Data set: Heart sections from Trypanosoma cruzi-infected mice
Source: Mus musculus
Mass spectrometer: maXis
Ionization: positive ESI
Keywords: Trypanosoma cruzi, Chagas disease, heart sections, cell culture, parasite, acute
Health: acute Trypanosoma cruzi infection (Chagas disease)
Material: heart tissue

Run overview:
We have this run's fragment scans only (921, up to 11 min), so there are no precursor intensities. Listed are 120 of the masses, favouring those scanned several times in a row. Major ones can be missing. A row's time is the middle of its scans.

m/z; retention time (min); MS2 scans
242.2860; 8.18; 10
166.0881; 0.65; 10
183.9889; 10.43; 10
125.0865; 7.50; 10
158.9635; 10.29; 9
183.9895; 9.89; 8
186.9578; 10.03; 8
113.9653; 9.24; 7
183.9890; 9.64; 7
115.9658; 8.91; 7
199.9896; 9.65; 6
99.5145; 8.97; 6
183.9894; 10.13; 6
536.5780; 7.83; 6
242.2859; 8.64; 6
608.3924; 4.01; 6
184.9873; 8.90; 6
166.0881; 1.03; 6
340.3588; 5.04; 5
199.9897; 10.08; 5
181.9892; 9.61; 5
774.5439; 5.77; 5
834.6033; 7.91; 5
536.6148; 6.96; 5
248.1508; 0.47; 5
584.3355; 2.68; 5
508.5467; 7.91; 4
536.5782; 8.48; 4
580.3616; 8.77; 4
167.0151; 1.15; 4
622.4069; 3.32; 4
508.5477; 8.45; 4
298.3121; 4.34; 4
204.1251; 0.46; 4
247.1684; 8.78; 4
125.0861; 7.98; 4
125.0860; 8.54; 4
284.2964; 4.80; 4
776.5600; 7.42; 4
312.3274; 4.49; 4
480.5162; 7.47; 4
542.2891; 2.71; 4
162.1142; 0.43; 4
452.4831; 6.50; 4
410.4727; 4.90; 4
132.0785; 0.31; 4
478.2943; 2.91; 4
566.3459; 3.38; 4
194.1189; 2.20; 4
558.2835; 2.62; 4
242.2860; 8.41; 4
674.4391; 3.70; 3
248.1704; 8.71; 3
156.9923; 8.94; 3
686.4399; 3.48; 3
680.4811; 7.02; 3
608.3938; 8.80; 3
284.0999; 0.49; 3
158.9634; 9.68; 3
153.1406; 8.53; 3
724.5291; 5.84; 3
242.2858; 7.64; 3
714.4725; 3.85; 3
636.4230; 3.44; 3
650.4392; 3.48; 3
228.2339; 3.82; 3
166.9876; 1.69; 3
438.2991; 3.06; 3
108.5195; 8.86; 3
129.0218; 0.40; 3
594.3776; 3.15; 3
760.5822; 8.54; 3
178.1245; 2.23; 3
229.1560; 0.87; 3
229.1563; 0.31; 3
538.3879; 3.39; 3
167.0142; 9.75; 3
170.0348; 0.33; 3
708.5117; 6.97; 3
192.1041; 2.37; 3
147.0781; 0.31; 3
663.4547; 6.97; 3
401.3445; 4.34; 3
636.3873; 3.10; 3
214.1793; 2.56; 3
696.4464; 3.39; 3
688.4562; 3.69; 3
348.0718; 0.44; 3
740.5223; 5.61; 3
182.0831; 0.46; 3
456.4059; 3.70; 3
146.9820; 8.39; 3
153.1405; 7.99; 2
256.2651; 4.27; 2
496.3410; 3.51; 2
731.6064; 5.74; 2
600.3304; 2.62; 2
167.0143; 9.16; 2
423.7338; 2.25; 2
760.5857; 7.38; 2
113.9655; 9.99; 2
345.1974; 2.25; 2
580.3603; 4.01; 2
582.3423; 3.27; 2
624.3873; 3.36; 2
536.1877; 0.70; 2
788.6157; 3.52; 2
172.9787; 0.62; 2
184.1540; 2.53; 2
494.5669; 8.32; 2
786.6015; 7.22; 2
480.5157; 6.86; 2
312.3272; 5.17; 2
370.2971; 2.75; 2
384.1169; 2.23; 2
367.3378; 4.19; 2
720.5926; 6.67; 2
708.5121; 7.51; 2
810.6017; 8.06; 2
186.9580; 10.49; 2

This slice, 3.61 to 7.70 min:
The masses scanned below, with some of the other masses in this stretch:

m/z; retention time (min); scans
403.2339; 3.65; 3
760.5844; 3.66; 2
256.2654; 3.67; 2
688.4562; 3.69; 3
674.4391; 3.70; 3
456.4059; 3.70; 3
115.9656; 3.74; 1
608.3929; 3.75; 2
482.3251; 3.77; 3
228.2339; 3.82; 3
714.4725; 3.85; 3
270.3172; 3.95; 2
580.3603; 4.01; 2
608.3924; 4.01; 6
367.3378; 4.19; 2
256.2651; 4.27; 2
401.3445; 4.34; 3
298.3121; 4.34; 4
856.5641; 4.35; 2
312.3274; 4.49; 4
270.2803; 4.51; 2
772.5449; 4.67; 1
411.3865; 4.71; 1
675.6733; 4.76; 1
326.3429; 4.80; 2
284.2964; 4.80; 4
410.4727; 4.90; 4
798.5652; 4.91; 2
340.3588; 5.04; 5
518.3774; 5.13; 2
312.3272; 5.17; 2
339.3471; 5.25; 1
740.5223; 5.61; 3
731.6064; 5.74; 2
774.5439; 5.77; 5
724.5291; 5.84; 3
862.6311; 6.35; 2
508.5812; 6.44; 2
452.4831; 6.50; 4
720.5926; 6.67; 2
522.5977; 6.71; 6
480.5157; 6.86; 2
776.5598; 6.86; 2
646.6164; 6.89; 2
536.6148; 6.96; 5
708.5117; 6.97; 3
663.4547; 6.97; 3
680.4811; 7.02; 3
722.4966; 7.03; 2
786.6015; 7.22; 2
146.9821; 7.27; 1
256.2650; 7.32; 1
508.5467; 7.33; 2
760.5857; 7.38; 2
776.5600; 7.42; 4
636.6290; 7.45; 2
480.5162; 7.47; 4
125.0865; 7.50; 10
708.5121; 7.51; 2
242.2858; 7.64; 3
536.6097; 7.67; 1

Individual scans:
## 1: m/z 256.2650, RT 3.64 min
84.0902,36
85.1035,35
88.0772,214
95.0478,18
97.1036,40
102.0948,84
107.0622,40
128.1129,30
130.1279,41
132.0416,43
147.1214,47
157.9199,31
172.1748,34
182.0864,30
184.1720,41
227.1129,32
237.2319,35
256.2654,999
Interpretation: The ion is C16H34NO+. A better scan would help confirm this.

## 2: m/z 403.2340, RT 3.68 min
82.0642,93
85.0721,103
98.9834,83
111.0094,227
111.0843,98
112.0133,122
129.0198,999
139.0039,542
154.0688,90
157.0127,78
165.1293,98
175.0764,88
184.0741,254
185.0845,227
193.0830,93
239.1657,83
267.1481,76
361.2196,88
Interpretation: C20H35O8+; most likely C20H34O8 as [M+H]+. No structure assigned. Estimated probability 0.86. Likely class: Carboxylic acids and derivatives.
Chance of each structure for C20H34O8 [M+H]+:
0.15 CCCCCCCCOC(=O)CC(O)(CC(=O)OC(C)=O)C(=O)OCCCC
0.03 CCCCCCOC(=O)CC(O)(CC(=O)OC(C)=O)C(=O)OCCCCCC
0.82 something else
Fragment ions:
m/z 239.1657 C14H23O3+ loss of C6H12O5
m/z 175.0764 C11H11O2+
m/z 165.1293 C11H17O+
m/z 157.0127 C6H5O5+
m/z 129.0198 C5H5O4+
m/z 111.0094 C5H3O3+

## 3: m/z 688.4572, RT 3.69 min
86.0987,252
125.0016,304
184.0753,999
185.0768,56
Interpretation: Tentative composition C36H67NO9P+. Estimated probability 0.88. Likely class: Glycerophospholipids.

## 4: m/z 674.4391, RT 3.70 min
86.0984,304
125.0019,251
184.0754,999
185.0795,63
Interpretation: Tentative composition C35H65NO9P+. Estimated probability 0.90. Likely class: Glycerophospholipids.
Fragment ions:
m/z 86.0984 C5H12N+

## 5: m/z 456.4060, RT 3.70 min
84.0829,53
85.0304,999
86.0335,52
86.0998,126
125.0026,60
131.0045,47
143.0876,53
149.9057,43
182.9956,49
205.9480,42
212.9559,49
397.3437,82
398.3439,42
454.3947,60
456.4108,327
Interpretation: The ion is C27H54NO4+. Much of the strong signal is not assigned to this ion.

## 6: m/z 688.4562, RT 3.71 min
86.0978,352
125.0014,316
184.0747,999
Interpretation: Tentative composition C36H67NO9P+. Estimated probability 0.88. Likely class: Glycerophospholipids.
Fragment ions:
m/z 184.0747 C5H15NO4P+
m/z 86.0978 C5H12N+

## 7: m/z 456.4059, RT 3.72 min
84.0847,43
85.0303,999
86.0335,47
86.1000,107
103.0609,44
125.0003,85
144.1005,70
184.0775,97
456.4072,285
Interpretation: The ion is C27H54NO4+. A better scan would help confirm this. Estimated probability 0.95.
Fragment ions:
m/z 456.4072 C27H54NO4+ (precursor)
m/z 85.0303 C4H5O2+

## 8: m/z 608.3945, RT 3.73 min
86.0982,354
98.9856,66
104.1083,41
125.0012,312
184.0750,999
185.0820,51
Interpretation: A weak lead: PC 22:1;O, C30H58NO9P, [M+H]+. Estimated probability 0.64.
Fragment ions:
m/z 185.0820 C9H13O4+
m/z 104.1083 C5H14NO+
m/z 98.9856 H4O4P+
m/z 86.0982 C5H12N+

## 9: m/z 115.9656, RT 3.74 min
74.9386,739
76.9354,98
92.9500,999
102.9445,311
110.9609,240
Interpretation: Likely inorganic or metal-containing ion. Estimated probability 0.80.

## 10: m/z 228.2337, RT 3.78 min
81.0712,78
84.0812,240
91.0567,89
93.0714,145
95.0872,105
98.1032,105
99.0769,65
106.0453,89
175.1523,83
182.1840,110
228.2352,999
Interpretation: Tentative composition C14H30NO+. A better scan would help confirm this. Estimated probability 0.72.
Fragment ions:
m/z 228.2352 C14H30NO+ (precursor)
m/z 95.0872 C7H11+
m/z 93.0714 C7H9+
m/z 84.0812 C5H10N+ loss of C9H20O
m/z 81.0712 C6H9+

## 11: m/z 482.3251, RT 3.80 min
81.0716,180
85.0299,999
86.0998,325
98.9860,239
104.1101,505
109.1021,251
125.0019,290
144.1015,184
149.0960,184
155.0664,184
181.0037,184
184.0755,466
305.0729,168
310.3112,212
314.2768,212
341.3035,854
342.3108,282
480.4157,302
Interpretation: By mass alone: 109.1021 C8H13+, 85.0299 C4H5O2+, 81.0716 C6H9+.

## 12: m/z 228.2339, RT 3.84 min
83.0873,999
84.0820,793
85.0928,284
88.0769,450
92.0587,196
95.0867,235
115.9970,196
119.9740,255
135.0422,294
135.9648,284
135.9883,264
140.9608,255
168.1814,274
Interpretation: By mass alone: 88.0769 C4H10NO+, 84.0820 C5H10N+, 83.0873 C6H11+. Often a marker: 84.0820 (lysine or pipecolate immonium); isomers are possible. Tentative formulas, best first: C14H30NO+, score 0.17.

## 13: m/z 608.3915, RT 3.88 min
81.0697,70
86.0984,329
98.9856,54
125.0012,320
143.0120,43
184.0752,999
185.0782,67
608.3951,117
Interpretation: A weak lead: PC 22:1;O, C30H58NO9P, [M+H]+. Estimated probability 0.62.
Fragment ions:
m/z 608.3951 C30H59NO9P+ (precursor)
m/z 143.0120 C2H8O5P+
m/z 98.9856 H4O4P+
m/z 86.0984 C5H12N+
m/z 81.0697 C6H9+

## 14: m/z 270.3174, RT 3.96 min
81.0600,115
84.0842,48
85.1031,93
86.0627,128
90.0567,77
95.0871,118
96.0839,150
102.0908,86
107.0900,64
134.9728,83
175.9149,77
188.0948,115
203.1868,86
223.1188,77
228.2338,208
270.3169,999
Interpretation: The ion is C18H40N+. A better scan would help confirm this.

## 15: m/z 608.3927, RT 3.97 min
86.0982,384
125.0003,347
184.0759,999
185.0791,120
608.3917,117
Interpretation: A weak lead: PC 22:1;O, C30H58NO9P, [M+H]+. Estimated probability 0.62.
Fragment ions:
m/z 608.3917 C30H59NO9P+ (precursor)
m/z 86.0982 C5H12N+

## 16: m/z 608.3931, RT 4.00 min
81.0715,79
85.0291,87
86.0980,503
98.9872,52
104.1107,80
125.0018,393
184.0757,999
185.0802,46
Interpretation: A weak lead: PC 22:1;O, C30H58NO9P, [M+H]+. Estimated probability 0.62.
Fragment ions:
m/z 86.0980 C5H12N+
m/z 85.0291 C4H5O2+
m/z 81.0715 C6H9+

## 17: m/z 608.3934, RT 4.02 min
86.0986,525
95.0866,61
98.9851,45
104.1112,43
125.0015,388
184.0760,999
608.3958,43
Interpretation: A weak lead: PC 22:1;O, C30H58NO9P, [M+H]+. Estimated probability 0.62.
Fragment ions:
m/z 608.3958 C30H59NO9P+ (precursor)
m/z 98.9851 H4O4P+
m/z 95.0866 C7H11+

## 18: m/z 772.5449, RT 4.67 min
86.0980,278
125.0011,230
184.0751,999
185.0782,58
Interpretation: Probably PC 34:3;O, C42H78NO9P, as [M+H]+. Estimated probability 0.87.
Fragment ions:
m/z 86.0980 C5H12N+

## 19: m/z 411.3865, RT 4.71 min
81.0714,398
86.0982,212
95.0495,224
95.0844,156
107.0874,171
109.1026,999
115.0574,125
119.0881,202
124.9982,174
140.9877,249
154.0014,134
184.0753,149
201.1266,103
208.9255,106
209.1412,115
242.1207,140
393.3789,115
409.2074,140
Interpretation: Losses from the precursor: H2O to 393.3789. By mass alone: 109.1026 C8H13+, 107.0874 C8H11+, 86.0982 C5H12N+, 81.0714 C6H9+.

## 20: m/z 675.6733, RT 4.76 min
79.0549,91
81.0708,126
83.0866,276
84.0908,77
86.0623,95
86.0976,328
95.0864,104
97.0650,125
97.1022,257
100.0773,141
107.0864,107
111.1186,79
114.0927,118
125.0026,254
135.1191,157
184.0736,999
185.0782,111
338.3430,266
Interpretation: By mass alone: 111.1186 C8H15+, 107.0864 C8H11+, 100.0773 C5H10NO+, 97.1022 C7H13+, 95.0864 C7H11+, 86.0976 C5H12N+, 83.0866 C6H11+, 81.0708 C6H9+, 79.0549 C6H7+.

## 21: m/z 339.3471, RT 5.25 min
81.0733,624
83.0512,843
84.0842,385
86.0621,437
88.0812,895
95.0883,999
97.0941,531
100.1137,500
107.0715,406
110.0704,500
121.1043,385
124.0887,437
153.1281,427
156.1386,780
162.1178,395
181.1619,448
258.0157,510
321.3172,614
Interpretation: By mass alone: 100.1137 C6H14N+.

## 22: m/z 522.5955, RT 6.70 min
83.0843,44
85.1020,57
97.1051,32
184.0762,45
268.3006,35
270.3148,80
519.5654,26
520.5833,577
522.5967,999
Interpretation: Tentative composition C36H76N+.

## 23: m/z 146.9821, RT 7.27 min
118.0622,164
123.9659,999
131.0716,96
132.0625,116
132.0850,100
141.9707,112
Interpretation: Likely inorganic or metal-containing ion. A better scan would help confirm this. Estimated probability 0.67.

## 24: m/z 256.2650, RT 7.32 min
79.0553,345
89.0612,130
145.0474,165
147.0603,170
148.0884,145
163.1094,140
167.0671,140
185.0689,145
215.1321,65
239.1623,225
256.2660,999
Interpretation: Unknown.

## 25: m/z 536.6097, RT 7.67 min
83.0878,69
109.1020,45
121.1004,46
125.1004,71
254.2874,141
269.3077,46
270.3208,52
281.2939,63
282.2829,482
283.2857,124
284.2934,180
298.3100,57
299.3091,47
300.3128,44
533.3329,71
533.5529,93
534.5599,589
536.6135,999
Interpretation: By mass alone: 109.1020 C8H13+.

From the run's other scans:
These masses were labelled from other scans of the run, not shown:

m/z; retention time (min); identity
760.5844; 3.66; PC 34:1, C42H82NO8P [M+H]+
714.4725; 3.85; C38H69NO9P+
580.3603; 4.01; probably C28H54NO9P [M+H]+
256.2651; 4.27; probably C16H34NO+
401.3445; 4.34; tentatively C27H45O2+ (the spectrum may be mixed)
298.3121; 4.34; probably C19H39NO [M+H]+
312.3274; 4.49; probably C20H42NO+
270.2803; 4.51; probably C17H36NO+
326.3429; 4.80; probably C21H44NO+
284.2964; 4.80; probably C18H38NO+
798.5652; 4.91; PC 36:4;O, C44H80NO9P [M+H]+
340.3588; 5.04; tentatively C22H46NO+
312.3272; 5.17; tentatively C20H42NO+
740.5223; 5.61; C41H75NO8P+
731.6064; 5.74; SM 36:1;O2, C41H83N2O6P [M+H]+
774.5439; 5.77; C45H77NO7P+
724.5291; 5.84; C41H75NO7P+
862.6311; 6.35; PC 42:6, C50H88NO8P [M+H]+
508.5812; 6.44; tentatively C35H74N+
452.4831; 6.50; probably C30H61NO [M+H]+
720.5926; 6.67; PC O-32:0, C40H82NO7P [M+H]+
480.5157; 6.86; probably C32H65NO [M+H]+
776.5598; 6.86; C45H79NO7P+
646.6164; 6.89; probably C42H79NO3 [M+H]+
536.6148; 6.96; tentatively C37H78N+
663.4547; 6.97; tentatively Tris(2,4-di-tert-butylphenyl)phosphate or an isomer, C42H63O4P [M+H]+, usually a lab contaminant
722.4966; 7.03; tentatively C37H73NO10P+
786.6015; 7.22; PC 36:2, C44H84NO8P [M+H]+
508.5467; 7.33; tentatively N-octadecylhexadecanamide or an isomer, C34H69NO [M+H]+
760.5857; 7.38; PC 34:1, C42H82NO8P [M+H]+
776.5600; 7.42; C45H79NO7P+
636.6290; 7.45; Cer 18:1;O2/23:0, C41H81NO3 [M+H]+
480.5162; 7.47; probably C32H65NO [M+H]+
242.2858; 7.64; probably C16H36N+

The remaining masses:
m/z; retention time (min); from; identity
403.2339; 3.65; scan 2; probably C20H34O8 [M+H]+
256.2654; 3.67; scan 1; probably C16H34NO+
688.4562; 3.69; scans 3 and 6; tentatively C36H67NO9P+
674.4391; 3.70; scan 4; tentatively C35H65NO9P+
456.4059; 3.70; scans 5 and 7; probably C27H54NO4+ (the spectrum may be mixed)
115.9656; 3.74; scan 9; probably an inorganic or metal-containing ion
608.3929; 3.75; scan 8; tentatively PC 22:1;O, C30H58NO9P [M+H]+
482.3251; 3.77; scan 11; unknown
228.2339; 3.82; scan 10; tentatively C14H30NO+
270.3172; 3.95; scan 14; probably C18H40N+
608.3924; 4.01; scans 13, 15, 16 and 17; tentatively PC 22:1;O, C30H58NO9P [M+H]+
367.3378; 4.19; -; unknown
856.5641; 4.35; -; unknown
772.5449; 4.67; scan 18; likely PC 34:3;O, C42H78NO9P [M+H]+
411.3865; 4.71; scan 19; unknown
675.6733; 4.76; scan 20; unknown
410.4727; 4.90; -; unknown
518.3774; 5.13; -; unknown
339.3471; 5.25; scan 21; unknown
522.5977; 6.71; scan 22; tentatively C36H76N+
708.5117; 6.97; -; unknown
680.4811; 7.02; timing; probably [M+NH4]+ of the molecule that gives 663.4547 (tentatively Tris(2,4-di-tert-butylphenyl)phosphate or an isomer), usually a lab contaminant
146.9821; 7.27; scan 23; probably an inorganic or metal-containing ion
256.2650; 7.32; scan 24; unknown
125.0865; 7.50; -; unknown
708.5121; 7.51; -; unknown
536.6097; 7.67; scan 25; unknown

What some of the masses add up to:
- At 6.97 min, 2 masses probably come from one molecule, tentatively Tris(2,4-di-tert-butylphenyl)phosphate or an isomer (C42H63O4P), usually a lab contaminant: 663.4547 [M+H]+ and 680.4811 [M+NH4]+.